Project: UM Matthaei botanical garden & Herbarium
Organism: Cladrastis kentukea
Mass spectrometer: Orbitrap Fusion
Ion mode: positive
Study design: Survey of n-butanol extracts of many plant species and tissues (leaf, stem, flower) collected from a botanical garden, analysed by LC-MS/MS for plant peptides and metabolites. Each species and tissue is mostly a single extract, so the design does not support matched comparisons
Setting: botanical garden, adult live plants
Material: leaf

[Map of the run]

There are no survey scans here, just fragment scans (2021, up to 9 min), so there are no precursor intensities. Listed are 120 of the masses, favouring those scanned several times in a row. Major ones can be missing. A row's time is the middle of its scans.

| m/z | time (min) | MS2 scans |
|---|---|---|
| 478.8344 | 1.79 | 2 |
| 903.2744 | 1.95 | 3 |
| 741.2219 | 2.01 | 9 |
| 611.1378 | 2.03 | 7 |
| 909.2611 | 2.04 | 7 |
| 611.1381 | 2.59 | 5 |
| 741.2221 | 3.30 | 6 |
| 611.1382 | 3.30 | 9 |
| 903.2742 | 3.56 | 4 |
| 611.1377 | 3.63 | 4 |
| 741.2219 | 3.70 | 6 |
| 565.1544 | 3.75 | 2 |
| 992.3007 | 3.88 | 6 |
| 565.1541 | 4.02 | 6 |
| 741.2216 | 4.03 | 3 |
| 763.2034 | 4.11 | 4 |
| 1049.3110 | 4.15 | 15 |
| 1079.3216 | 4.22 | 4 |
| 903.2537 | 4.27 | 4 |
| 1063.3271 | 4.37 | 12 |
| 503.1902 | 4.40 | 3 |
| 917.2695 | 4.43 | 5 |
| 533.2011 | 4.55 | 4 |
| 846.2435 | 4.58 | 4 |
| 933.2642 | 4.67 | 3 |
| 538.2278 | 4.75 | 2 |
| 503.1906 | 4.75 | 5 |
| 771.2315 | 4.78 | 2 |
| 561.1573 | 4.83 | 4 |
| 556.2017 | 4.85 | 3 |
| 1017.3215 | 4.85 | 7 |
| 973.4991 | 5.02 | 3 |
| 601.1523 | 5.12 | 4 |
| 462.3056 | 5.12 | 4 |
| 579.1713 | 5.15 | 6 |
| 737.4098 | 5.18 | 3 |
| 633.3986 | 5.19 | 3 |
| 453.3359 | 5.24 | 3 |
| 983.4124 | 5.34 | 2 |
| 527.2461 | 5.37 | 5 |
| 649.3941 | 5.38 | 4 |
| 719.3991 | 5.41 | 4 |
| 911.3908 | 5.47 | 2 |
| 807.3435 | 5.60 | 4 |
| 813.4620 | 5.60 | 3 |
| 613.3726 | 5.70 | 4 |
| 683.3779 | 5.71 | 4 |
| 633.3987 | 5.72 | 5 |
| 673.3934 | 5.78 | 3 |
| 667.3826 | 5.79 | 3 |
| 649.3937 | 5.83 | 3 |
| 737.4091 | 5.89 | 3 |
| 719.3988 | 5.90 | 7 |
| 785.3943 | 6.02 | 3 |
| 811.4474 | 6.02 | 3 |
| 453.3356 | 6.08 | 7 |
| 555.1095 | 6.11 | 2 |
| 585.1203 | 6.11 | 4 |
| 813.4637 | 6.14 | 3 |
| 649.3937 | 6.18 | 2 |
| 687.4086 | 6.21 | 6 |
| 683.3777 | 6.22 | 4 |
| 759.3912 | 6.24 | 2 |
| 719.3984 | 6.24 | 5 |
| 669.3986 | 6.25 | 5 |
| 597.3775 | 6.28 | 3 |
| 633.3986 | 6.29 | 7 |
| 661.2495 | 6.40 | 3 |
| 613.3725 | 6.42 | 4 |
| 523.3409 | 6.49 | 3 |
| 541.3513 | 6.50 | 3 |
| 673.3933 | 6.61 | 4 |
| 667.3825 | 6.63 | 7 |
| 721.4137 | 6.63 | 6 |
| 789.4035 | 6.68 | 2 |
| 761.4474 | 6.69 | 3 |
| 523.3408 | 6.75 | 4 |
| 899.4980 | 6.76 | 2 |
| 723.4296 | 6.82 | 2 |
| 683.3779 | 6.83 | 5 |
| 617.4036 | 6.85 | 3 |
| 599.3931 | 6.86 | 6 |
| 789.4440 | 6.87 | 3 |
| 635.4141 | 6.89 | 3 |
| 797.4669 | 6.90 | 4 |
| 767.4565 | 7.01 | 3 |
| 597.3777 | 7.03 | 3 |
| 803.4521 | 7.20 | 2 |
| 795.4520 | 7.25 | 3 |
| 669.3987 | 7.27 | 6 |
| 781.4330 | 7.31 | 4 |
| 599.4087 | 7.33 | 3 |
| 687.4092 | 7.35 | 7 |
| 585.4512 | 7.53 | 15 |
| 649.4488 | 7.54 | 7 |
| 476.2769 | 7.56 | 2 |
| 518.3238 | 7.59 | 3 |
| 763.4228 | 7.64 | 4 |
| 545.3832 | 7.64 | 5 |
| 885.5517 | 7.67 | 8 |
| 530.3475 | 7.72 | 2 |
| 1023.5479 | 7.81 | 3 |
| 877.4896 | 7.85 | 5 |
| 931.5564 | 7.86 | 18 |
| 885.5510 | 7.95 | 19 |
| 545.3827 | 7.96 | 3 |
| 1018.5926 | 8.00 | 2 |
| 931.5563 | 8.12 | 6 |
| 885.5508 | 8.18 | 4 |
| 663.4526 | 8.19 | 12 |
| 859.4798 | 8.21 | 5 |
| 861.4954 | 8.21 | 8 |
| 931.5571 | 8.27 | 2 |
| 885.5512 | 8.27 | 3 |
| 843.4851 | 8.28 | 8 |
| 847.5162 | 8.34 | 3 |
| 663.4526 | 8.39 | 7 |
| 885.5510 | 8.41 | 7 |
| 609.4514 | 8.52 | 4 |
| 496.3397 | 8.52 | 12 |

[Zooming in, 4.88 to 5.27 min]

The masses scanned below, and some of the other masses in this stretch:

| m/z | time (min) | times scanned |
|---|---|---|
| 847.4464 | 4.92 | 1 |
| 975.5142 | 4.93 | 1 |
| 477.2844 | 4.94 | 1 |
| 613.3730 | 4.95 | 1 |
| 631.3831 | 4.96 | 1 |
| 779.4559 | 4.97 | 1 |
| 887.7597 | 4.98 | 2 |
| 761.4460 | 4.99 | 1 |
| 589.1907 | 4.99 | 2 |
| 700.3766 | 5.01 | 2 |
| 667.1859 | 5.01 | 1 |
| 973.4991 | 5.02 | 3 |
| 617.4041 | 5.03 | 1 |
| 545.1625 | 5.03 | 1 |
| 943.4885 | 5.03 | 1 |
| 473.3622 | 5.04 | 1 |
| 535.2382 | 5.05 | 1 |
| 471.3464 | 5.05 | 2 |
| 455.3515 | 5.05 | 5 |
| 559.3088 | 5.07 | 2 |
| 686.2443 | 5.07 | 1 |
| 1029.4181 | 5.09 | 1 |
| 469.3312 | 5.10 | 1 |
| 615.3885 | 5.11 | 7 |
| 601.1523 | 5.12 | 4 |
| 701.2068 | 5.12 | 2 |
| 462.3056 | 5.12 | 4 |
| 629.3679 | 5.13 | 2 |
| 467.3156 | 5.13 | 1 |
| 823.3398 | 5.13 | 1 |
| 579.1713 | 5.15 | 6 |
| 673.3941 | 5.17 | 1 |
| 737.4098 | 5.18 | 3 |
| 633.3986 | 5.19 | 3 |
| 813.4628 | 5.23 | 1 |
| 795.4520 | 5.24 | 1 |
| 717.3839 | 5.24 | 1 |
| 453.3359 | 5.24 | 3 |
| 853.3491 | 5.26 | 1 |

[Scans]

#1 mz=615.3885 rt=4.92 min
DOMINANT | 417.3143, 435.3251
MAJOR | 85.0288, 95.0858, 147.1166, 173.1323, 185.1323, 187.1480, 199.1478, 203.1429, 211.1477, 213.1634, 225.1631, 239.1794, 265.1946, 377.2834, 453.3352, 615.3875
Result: The ion is C36H55O8+. (p = 1.00).
Annotated peaks: 85.0288 = C4H5O2+; 95.0858 = C7H11+; 147.1166 = C11H15+; 173.1323 = C13H17+; 185.1323 = C14H17+; 187.1480 = C14H19+; 199.1478 = C15H19+; 203.1429 = C14H19O+; 211.1477 = C16H19+; 213.1634 = C16H21+; 225.1631 = C17H21+; 239.1794 = C18H23+; 265.1946 = C20H25+; 377.2834 = C27H37O+; 417.3143 = C30H41O+; 435.3251 = C30H43O2+; 453.3352 = C30H45O3+; 615.3875 = C36H55O8+ (precursor)

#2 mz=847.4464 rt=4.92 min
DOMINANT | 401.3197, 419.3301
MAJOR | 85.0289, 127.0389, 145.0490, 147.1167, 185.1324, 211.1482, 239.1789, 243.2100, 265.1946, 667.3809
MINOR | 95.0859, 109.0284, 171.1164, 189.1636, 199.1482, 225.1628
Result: Best ion formula, uncertain: C43H68NaO15+. This ion alone may not settle the call. (p = 0.56).
Annotated peaks: 85.0289 = C4H5O2+; 95.0859 = C7H11+; 109.0284 = C6H5O2+; 127.0389 = C6H7O3+; 145.0490 = C6H9O4+; 147.1167 = C11H15+; 171.1164 = C13H15+; 185.1324 = C14H17+; 189.1636 = C14H21+; 199.1482 = C15H19+; 211.1482 = C16H19+; 225.1628 = C17H21+; 239.1789 = C18H23+; 243.2100 = C18H27+; 265.1946 = C20H25+; 401.3197 = C30H41+; 419.3301 = C30H43O+; 667.3809 = C37H56NaO9+

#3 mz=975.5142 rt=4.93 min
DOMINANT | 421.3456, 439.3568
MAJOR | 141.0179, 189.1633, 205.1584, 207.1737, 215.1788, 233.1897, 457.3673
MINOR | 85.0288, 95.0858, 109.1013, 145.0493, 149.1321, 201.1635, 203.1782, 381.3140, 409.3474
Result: Ion C48H79O20+, likely [M+H]+ of C48H78O20; structure open. (p = 0.97).
Annotated peaks: 85.0288 = C4H5O2+; 95.0858 = C7H11+; 109.1013 = C8H13+; 141.0179 = C6H5O4+; 145.0493 = C6H9O4+; 149.1321 = C11H17+; 189.1633 = C14H21+; 201.1635 = C15H21+; 205.1584 = C14H21O+; 207.1737 = C14H23O+; 215.1788 = C16H23+; 233.1897 = C16H25O+; 381.3140 = C27H41O+; 409.3474 = C29H45O+; 421.3456 = C30H45O+; 439.3568 = C30H47O2+; 457.3673 = C30H49O3+

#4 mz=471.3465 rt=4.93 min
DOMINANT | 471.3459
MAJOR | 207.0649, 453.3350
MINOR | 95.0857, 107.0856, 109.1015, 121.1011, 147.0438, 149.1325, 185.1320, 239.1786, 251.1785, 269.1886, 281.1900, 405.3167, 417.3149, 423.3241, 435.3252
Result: The ion is C30H47O4+. (p = 0.99).
Annotated peaks: 95.0857 = C7H11+; 107.0856 = C8H11+; 109.1015 = C8H13+; 147.0438 = C9H7O2+; 149.1325 = C11H17+; 185.1320 = C14H17+; 207.0649 = C11H11O4+; 239.1786 = C18H23+; 251.1785 = C19H23+; 281.1900 = C20H25O+; 405.3167 = C29H41O+; 417.3149 = C30H41O+; 423.3241 = C29H43O2+; 435.3252 = C30H43O2+; 453.3350 = C30H45O3+; 471.3459 = C30H47O4+ (precursor)

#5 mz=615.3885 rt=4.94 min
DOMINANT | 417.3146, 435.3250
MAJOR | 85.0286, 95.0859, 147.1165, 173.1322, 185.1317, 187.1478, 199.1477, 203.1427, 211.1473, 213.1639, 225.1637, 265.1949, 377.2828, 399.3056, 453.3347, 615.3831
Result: The ion is C36H55O8+. (p = 1.00).
Annotated peaks: 85.0286 = C4H5O2+; 95.0859 = C7H11+; 147.1165 = C11H15+; 173.1322 = C13H17+; 185.1317 = C14H17+; 187.1478 = C14H19+; 199.1477 = C15H19+; 203.1427 = C14H19O+; 211.1473 = C16H19+; 213.1639 = C16H21+; 225.1637 = C17H21+; 265.1949 = C20H25+; 377.2828 = C27H37O+; 417.3146 = C30H41O+; 435.3250 = C30H43O2+; 453.3347 = C30H45O3+; 615.3831 = C36H55O8+ (precursor)

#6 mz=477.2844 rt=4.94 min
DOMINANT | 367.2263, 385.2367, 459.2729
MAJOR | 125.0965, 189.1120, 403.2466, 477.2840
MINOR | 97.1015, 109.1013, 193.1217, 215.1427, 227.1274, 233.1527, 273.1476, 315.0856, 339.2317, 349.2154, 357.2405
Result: The ion is C27H41O7+. (p = 0.99).
Annotated peaks: 97.1015 = C7H13+; 109.1013 = C8H13+; 125.0965 = C8H13O+; 189.1120 = C9H17O4+; 193.1217 = C12H17O2+; 215.1427 = C15H19O+; 227.1274 = C12H19O4+; 233.1527 = C15H21O2+; 273.1476 = C17H21O3+; 339.2317 = C23H31O2+; 349.2154 = C24H29O2+; 367.2263 = C24H31O3+; 385.2367 = C24H33O4+; 403.2466 = C24H35O5+; 459.2729 = C27H39O6+; 477.2840 = C27H41O7+ (precursor)

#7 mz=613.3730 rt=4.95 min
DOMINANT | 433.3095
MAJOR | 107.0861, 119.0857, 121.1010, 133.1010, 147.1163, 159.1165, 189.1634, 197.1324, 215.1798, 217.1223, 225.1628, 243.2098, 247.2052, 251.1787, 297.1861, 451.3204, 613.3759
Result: Best ion formula, uncertain: C36H53O8+. (p = 0.65).
Annotated peaks: 107.0861 = C8H11+; 119.0857 = C9H11+; 133.1010 = C10H13+; 147.1163 = C11H15+; 159.1165 = C12H15+; 189.1634 = C14H21+; 197.1324 = C15H17+; 215.1798 = C16H23+; 217.1223 = C14H17O2+; 225.1628 = C17H21+; 243.2098 = C18H27+; 247.2052 = C17H27O+; 251.1787 = C19H23+; 433.3095 = C30H41O2+; 451.3204 = C30H43O3+; 613.3759 = C36H53O8+ (precursor)

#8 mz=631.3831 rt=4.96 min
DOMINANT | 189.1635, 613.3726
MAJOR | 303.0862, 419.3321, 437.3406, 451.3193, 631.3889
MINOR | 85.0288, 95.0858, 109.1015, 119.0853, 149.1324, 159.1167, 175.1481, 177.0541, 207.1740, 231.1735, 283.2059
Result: The ion is C36H55O9+. (p = 0.99).
Annotated peaks: 85.0288 = C4H5O2+; 95.0858 = C7H11+; 109.1015 = C8H13+; 119.0853 = C9H11+; 149.1324 = C11H17+; 159.1167 = C12H15+; 175.1481 = C13H19+; 177.0541 = C10H9O3+; 189.1635 = C14H21+; 207.1740 = C14H23O+; 231.1735 = C16H23O+; 283.2059 = C20H27O+; 303.0862 = C16H15O6+; 419.3321 = C30H43O+; 437.3406 = C30H45O2+; 451.3193 = C30H43O3+; 613.3726 = C36H53O8+; 631.3889 = C36H55O9+ (precursor)

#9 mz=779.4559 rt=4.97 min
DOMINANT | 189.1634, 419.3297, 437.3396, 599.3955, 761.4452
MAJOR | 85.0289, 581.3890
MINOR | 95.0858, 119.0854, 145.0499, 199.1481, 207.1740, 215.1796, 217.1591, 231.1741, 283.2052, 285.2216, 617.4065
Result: The ion is C42H67O13+. (p = 0.99).
Annotated peaks: 85.0289 = C4H5O2+; 95.0858 = C7H11+; 119.0854 = C9H11+; 145.0499 = C6H9O4+; 189.1634 = C14H21+; 199.1481 = C15H19+; 207.1740 = C14H23O+; 215.1796 = C16H23+; 217.1591 = C15H21O+; 231.1741 = C16H23O+; 283.2052 = C20H27O+; 285.2216 = C20H29O+; 419.3297 = C30H43O+; 437.3396 = C30H45O2+; 581.3890 = C29H57O11+; 599.3955 = C36H55O7+; 617.4065 = C36H57O8+; 761.4452 = C42H65O12+

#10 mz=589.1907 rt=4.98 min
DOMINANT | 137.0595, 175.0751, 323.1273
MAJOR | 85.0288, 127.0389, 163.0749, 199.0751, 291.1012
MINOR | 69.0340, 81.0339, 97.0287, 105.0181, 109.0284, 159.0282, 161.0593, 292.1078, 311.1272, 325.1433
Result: The ion is C29H33O13+. (p = 0.99).
Annotated peaks: 69.0340 = C4H5O+; 81.0339 = C5H5O+; 85.0288 = C4H5O2+; 97.0287 = C5H5O2+; 105.0181 = C3H5O4+; 109.0284 = C6H5O2+; 127.0389 = C6H7O3+; 137.0595 = C8H9O2+; 159.0282 = C6H7O5+; 161.0593 = C10H9O2+; 163.0749 = C10H11O2+; 175.0751 = C11H11O2+; 199.0751 = C13H11O2+; 291.1012 = C19H15O3+; 311.1272 = C19H19O4+; 323.1273 = C20H19O4+; 325.1433 = C20H21O4+

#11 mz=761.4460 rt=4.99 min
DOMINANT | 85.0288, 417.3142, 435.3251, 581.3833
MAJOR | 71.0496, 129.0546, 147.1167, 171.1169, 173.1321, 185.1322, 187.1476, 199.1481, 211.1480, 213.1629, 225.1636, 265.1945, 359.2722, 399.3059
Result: Best ion formula, uncertain: C42H65O12+. (p = 0.61).
Annotated peaks: 71.0496 = C4H7O+; 85.0288 = C4H5O2+; 129.0546 = C6H9O3+; 147.1167 = C11H15+; 171.1169 = C13H15+; 173.1321 = C13H17+; 185.1322 = C14H17+; 187.1476 = C14H19+; 199.1481 = C15H19+; 211.1480 = C16H19+; 213.1629 = C16H21+; 225.1636 = C17H21+; 265.1945 = C20H25+; 359.2722 = C27H35+; 399.3059 = C30H39+; 417.3142 = C30H41O+; 435.3251 = C30H43O2+; 581.3833 = C36H53O6+

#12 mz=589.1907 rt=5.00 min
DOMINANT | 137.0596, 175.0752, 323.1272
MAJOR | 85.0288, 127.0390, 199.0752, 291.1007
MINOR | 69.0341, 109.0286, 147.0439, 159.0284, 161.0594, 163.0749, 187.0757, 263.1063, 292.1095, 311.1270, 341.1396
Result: The ion is C29H33O13+. (p = 0.99).
Annotated peaks: 69.0341 = C4H5O+; 85.0288 = C4H5O2+; 109.0286 = C6H5O2+; 127.0390 = C6H7O3+; 137.0596 = C8H9O2+; 147.0439 = C9H7O2+; 159.0284 = C6H7O5+; 161.0594 = C10H9O2+; 163.0749 = C10H11O2+; 175.0752 = C11H11O2+; 187.0757 = C12H11O2+; 199.0752 = C13H11O2+; 263.1063 = C18H15O2+; 291.1007 = C19H15O3+; 311.1270 = C19H19O4+; 323.1272 = C20H19O4+; 341.1396 = C20H21O5+

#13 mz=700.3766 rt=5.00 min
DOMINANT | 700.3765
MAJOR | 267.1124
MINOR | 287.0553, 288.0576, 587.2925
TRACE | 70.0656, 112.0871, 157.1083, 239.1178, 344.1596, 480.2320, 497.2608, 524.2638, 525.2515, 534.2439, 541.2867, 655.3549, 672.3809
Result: Losses from the precursor: CO to 672.3809. Low-mass fragments fit 70.0656 C4H8N+.

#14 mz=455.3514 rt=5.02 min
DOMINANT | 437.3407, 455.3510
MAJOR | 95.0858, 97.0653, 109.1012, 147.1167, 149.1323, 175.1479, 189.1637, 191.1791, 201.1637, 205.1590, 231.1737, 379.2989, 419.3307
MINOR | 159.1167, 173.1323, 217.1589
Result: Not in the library, but it fragments like 22-Hydoxy-2-hopen-1-one (CC(C)(O)C1CCC2(C)C1CCC1(C)C2CCC2C3(C)C(=O)C=CC(C)(C)C3CCC21C) offset by +13.9793 = +O -H2. That gives C30H46O3 ([M+H]+). The scaffold is a hypothesis.
Annotated peaks: 95.0858 = C7H11+; 97.0653 = C6H9O+; 109.1012 = C8H13+; 147.1167 = C11H15+; 149.1323 = C11H17+; 159.1167 = C12H15+; 173.1323 = C13H17+; 175.1479 = C13H19+; 189.1637 = C14H21+; 191.1791 = C14H23+; 201.1637 = C15H21+; 205.1590 = C14H21O+; 217.1589 = C15H21O+; 231.1737 = C16H23O+; 379.2989 = C27H39O+; 419.3307 = C30H43O+; 437.3407 = C30H45O2+; 455.3510 = C30H47O3+ (precursor)

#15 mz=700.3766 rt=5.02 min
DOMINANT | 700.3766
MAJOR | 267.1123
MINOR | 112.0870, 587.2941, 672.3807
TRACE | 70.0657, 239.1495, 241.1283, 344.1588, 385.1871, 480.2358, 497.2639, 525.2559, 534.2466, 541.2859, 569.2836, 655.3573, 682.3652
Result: Ion C39H48F2N7O3+; neutral C39H47F2N7O3, RDBE 19; structure open.
Annotated peaks: 70.0657 = C4H8N+; 112.0870 = C5H10N3+; 239.1495 = C11H19N4O2+; 267.1123 = C16H15N2O2+; 480.2358 = C29H32F2NO3+; 655.3573 = C38H45F2N6O2+; 672.3807 = C38H48F2N7O2+; 682.3652 = C39H46F2N7O2+; 700.3766 = C39H48F2N7O3+ (precursor)

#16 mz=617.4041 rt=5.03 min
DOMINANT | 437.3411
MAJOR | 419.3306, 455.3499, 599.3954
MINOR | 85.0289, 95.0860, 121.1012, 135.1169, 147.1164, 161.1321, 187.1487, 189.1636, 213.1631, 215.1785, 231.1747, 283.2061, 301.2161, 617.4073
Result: The ion is C36H57O8+. (p = 0.99).
Annotated peaks: 85.0289 = C4H5O2+; 95.0860 = C7H11+; 135.1169 = C10H15+; 147.1164 = C11H15+; 161.1321 = C12H17+; 187.1487 = C14H19+; 189.1636 = C14H21+; 213.1631 = C16H21+; 215.1785 = C16H23+; 231.1747 = C16H23O+; 283.2061 = C20H27O+; 301.2161 = C20H29O2+; 419.3306 = C30H43O+; 437.3411 = C30H45O2+; 455.3499 = C30H47O3+; 599.3954 = C36H55O7+; 617.4073 = C36H57O8+ (precursor)

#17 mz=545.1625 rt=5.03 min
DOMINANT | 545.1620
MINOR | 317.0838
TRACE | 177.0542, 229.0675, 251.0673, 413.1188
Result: Ion C25H30NaO12+, likely [M+Na]+ of C25H30O12; structure open. (p = 1.00).
Annotated peaks: 229.0675 = C8H14NaO6+; 251.0673 = C14H12NaO3+; 317.0838 = C11H18NaO9+; 413.1188 = C20H22NaO8+; 545.1620 = C25H30NaO12+ (precursor)

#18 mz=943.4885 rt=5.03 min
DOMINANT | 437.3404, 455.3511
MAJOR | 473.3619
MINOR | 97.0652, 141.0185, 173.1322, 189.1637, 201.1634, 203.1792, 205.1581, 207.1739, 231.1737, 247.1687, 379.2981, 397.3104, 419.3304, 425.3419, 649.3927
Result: Ion C47H75O19+, likely [M+H]+ of C47H74O19; structure open. (p = 0.94).
Annotated peaks: 97.0652 = C6H9O+; 141.0185 = C6H5O4+; 173.1322 = C13H17+; 189.1637 = C14H21+; 201.1634 = C15H21+; 203.1792 = C15H23+; 205.1581 = C14H21O+; 207.1739 = C14H23O+; 231.1737 = C16H23O+; 247.1687 = C16H23O2+; 379.2981 = C27H39O+; 397.3104 = C27H41O2+; 419.3304 = C30H43O+; 425.3419 = C29H45O2+; 437.3404 = C30H45O2+; 455.3511 = C30H47O3+; 473.3619 = C30H49O4+; 649.3927 = C36H57O10+

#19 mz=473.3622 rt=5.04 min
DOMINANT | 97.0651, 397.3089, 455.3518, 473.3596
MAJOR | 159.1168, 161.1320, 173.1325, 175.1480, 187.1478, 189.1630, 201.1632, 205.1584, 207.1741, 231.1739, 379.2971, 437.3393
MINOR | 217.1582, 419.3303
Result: The ion is C30H49O4+. (p = 1.00).
Annotated peaks: 97.0651 = C6H9O+; 159.1168 = C12H15+; 161.1320 = C12H17+; 173.1325 = C13H17+; 175.1480 = C13H19+; 187.1478 = C14H19+; 189.1630 = C14H21+; 201.1632 = C15H21+; 205.1584 = C14H21O+; 207.1741 = C14H23O+; 217.1582 = C15H21O+; 231.1739 = C16H23O+; 397.3089 = C27H41O2+; 419.3303 = C30H43O+; 437.3393 = C30H45O2+; 455.3518 = C30H47O3+; 473.3596 = C30H49O4+ (precursor)

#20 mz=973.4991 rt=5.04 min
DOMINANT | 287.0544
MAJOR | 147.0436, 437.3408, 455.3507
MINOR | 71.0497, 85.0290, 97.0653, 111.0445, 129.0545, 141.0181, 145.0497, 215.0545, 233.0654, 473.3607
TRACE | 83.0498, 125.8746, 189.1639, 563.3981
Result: The ion is C48H77O20+. (p = 0.90).
Chance of each structure for C48H76O20 [M+H]+: 15% CC1(C)CCC2(C(=O)OC3OC(CO)C(O)C(O)C3O)CCC3(C)C(=CCC4C5(C)CCC(OC6OC(C(=O)O)C(O)C(OC7OC(CO)C(O)C(O)C7O)C6O)C(C)(CO)C5CCC43C)C2C1; 14% CC1(C)CCC2(C(=O)OC3OC(CO)C(O)C(O)C3O)CCC3(C)C(=CCC4C5(C)CCC(OC6OC(C(=O)O)C(O)C(O)C6OC6OC(CO)C(O)C(O)C6O)C(C)(CO)C5CCC43C)C2C1; 4% CC1(C)CCC2(C(=O)OC3OC(CO)C(O)C(O)C3O)CCC3(C)C(=CCC4C5(C)CCC(OC6OC(CO)C(OC7OC(C(=O)O)C(O)C(O)C7O)C(O)C6O)C(C)(CO)C5CCC43C)C2C1 (in silico); 67% none of these
Annotated peaks: 71.0497 = C4H7O+; 83.0498 = C5H7O+; 85.0290 = C4H5O2+; 97.0653 = C6H9O+; 111.0445 = C6H7O2+; 129.0545 = C6H9O3+; 141.0181 = C6H5O4+; 145.0497 = C6H9O4+; 147.0436 = C9H7O2+; 189.1639 = C14H21+; 215.0545 = C9H11O6+; 233.0654 = C9H13O7+; 287.0544 = C15H11O6+; 437.3408 = C30H45O2+; 455.3507 = C30H47O3+; 473.3607 = C30H49O4+

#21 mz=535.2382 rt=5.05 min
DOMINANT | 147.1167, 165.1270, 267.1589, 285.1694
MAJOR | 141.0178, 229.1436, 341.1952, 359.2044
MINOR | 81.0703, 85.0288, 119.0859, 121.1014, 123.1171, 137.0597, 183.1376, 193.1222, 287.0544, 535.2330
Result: The ion is C24H39O13+. (p = 0.93).
Annotated peaks: 81.0703 = C6H9+; 85.0288 = C4H5O2+; 119.0859 = C9H11+; 123.1171 = C9H15+; 137.0597 = C8H9O2+; 141.0178 = C6H5O4+; 147.1167 = C11H15+; 165.1270 = C11H17O+; 183.1376 = C11H19O2+; 193.1222 = C12H17O2+; 229.1436 = C12H21O4+; 267.1589 = C15H23O4+; 285.1694 = C15H25O5+; 287.0544 = C15H11O6+; 341.1952 = C18H29O6+; 535.2330 = C24H39O13+ (precursor)

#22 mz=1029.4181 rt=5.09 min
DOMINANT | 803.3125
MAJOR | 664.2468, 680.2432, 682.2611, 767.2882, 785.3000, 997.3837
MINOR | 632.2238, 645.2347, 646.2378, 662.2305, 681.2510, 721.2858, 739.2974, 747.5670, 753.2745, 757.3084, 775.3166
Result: Best ion formula, uncertain: C48H69O24+. This ion alone may not settle the call.

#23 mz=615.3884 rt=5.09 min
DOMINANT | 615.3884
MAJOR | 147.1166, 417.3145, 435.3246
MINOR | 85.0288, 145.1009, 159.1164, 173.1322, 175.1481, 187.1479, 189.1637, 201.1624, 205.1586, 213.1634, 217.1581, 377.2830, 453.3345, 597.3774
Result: The ion is C36H55O8+. (p = 1.00).
Annotated peaks: 85.0288 = C4H5O2+; 145.1009 = C11H13+; 147.1166 = C11H15+; 159.1164 = C12H15+; 173.1322 = C13H17+; 175.1481 = C13H19+; 187.1479 = C14H19+; 189.1637 = C14H21+; 205.1586 = C14H21O+; 213.1634 = C16H21+; 217.1581 = C15H21O+; 377.2830 = C27H37O+; 417.3145 = C30H41O+; 435.3246 = C30H43O2+; 453.3345 = C30H45O3+; 597.3774 = C36H53O7+; 615.3884 = C36H55O8+ (precursor)

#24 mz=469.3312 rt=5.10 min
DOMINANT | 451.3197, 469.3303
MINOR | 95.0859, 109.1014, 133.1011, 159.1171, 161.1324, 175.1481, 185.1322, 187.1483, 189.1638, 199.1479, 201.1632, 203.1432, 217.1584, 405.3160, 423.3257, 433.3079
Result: The ion is C30H45O4+. (p = 0.99).
Annotated peaks: 95.0859 = C7H11+; 109.1014 = C8H13+; 133.1011 = C10H13+; 159.1171 = C12H15+; 161.1324 = C12H17+; 175.1481 = C13H19+; 185.1322 = C14H17+; 187.1483 = C14H19+; 189.1638 = C14H21+; 199.1479 = C15H19+; 201.1632 = C15H21+; 203.1432 = C14H19O+; 217.1584 = C15H21O+; 405.3160 = C29H41O+; 423.3257 = C29H43O2+; 433.3079 = C30H41O2+; 451.3197 = C30H43O3+; 469.3303 = C30H45O4+ (precursor)

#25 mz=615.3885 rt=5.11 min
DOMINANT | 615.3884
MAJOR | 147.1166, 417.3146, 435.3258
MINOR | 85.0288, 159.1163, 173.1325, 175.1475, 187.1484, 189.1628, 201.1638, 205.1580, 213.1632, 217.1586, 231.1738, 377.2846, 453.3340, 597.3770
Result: The ion is C36H55O8+. (p = 1.00).
Annotated peaks: 85.0288 = C4H5O2+; 147.1166 = C11H15+; 159.1163 = C12H15+; 173.1325 = C13H17+; 175.1475 = C13H19+; 187.1484 = C14H19+; 189.1628 = C14H21+; 201.1638 = C15H21+; 205.1580 = C14H21O+; 213.1632 = C16H21+; 217.1586 = C15H21O+; 231.1738 = C16H23O+; 377.2846 = C27H37O+; 417.3146 = C30H41O+; 435.3258 = C30H43O2+; 453.3340 = C30H45O3+; 597.3770 = C36H53O7+; 615.3884 = C36H55O8+ (precursor)

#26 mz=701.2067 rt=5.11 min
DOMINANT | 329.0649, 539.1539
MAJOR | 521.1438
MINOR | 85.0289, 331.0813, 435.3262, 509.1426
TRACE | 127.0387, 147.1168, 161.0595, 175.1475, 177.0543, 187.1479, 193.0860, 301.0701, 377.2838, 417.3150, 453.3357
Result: Ion C34H37O16+, likely [M+H]+ of C34H36O16; structure open. (p = 0.95). Likely class: Isoflavonoids.
Annotated peaks: 85.0289 = C4H5O2+; 329.0649 = C17H13O7+; 331.0813 = C17H15O7+; 509.1426 = C27H25O10+; 521.1438 = C28H25O10+; 539.1539 = C28H27O11+

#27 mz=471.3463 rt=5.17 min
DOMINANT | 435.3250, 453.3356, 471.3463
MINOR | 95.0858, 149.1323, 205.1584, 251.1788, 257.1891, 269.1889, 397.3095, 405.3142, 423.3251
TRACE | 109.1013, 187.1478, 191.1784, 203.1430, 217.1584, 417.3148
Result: The ion is C30H47O4+. (p = 1.00).
Annotated peaks: 95.0858 = C7H11+; 109.1013 = C8H13+; 149.1323 = C11H17+; 187.1478 = C14H19+; 191.1784 = C14H23+; 203.1430 = C14H19O+; 205.1584 = C14H21O+; 217.1584 = C15H21O+; 251.1788 = C19H23+; 257.1891 = C18H25O+; 269.1889 = C19H25O+; 397.3095 = C27H41O2+; 405.3142 = C29H41O+; 417.3148 = C30H41O+; 423.3251 = C29H43O2+; 435.3250 = C30H43O2+; 453.3356 = C30H45O3+; 471.3463 = C30H47O4+ (precursor)

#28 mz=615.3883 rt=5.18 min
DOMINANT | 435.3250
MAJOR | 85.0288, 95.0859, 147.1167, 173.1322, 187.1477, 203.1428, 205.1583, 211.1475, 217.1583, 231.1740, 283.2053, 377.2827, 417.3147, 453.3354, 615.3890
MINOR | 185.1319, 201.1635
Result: The ion is C36H55O8+. (p = 1.00).
Annotated peaks: 85.0288 = C4H5O2+; 95.0859 = C7H11+; 147.1167 = C11H15+; 173.1322 = C13H17+; 185.1319 = C14H17+; 187.1477 = C14H19+; 201.1635 = C15H21+; 203.1428 = C14H19O+; 205.1583 = C14H21O+; 211.1475 = C16H19+; 217.1583 = C15H21O+; 231.1740 = C16H23O+; 283.2053 = C20H27O+; 377.2827 = C27H37O+; 417.3147 = C30H41O+; 435.3250 = C30H43O2+; 453.3354 = C30H45O3+; 615.3890 = C36H55O8+ (precursor)

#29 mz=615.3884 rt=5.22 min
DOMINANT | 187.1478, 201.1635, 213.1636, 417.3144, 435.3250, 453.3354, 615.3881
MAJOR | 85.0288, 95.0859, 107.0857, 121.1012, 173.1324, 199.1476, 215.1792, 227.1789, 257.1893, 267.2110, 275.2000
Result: The ion is C36H55O8+. (p = 1.00).
Annotated peaks: 85.0288 = C4H5O2+; 95.0859 = C7H11+; 107.0857 = C8H11+; 173.1324 = C13H17+; 187.1478 = C14H19+; 199.1476 = C15H19+; 201.1635 = C15H21+; 213.1636 = C16H21+; 215.1792 = C16H23+; 227.1789 = C17H23+; 257.1893 = C18H25O+; 267.2110 = C20H27+; 275.2000 = C18H27O2+; 417.3144 = C30H41O+; 435.3250 = C30H43O2+; 453.3354 = C30H45O3+; 615.3881 = C36H55O8+ (precursor)

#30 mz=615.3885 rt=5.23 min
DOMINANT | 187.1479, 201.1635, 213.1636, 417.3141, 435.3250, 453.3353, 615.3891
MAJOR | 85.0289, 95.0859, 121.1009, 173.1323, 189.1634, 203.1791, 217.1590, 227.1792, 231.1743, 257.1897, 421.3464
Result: The ion is C36H55O8+. (p = 1.00).
Annotated peaks: 85.0289 = C4H5O2+; 95.0859 = C7H11+; 173.1323 = C13H17+; 187.1479 = C14H19+; 189.1634 = C14H21+; 201.1635 = C15H21+; 203.1791 = C15H23+; 213.1636 = C16H21+; 217.1590 = C15H21O+; 227.1792 = C17H23+; 231.1743 = C16H23O+; 257.1897 = C18H25O+; 417.3141 = C30H41O+; 421.3464 = C30H45O+; 435.3250 = C30H43O2+; 453.3353 = C30H45O3+; 615.3891 = C36H55O8+ (precursor)

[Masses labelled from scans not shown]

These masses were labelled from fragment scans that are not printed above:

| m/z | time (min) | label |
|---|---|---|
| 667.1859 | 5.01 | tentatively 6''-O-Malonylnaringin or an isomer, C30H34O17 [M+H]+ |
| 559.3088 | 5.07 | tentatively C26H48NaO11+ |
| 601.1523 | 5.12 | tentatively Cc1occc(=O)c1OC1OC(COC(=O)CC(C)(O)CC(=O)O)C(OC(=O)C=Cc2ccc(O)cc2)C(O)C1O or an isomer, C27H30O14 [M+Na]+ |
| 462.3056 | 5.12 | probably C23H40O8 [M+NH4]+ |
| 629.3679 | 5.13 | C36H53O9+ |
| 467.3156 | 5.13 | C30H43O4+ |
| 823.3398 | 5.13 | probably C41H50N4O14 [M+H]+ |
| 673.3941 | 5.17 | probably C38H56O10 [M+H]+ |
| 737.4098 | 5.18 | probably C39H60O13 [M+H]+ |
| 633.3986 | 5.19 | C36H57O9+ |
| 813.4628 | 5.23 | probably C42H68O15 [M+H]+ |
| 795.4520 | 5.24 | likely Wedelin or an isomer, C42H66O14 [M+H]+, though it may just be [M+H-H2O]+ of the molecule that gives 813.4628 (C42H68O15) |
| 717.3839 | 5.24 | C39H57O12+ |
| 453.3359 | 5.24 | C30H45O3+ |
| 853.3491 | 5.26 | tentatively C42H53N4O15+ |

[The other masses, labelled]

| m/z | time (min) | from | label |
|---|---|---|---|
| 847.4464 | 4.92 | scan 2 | tentatively C43H68NaO15+ |
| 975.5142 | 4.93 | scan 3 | probably C48H78O20 [M+H]+ |
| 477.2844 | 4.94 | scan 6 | C27H41O7+ |
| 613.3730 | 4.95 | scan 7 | tentatively C36H53O8+ |
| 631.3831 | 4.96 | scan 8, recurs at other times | C36H55O9+ (perhaps background, or a peak's tail) |
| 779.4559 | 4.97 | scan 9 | C42H67O13+ |
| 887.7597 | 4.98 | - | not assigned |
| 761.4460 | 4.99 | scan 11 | tentatively C42H65O12+ |
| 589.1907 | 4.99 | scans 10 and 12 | C29H33O13+ |
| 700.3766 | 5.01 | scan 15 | C39H48F2N7O3+ |
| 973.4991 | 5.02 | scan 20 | C48H77O20+ |
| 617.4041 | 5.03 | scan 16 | C36H57O8+ |
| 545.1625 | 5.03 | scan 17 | probably C25H30O12 [M+Na]+ |
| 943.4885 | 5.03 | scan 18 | probably C47H74O19 [M+H]+ |
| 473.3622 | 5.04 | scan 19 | C30H49O4+ |
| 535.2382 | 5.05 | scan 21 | C24H39O13+ |
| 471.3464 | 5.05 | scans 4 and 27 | C30H47O4+ |
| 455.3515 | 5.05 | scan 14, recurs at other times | probably C30H46O3 [M+H]+ (perhaps background, or a peak's tail) |
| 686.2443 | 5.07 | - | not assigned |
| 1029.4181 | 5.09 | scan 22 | tentatively C48H69O24+ |
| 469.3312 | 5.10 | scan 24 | C30H45O4+ |
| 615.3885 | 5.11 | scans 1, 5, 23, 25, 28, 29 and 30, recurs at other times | C36H55O8+ (perhaps background, or a peak's tail) |
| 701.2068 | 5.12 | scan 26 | probably C34H36O16 [M+H]+ |
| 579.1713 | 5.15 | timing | probably [M+H]+ of the molecule that gives 601.1523 (C27H30O14) |

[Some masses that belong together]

- At 5.12 min, 2 masses probably come from one molecule, tentatively Cc1occc(=O)c1OC1OC(COC(=O)CC(C)(O)CC(=O)O)C(OC(=O)C=Cc2ccc(O)cc2)C(O)C1O or an isomer (C27H30O14): 601.1523 [M+Na]+ and 579.1713 [M+H]+.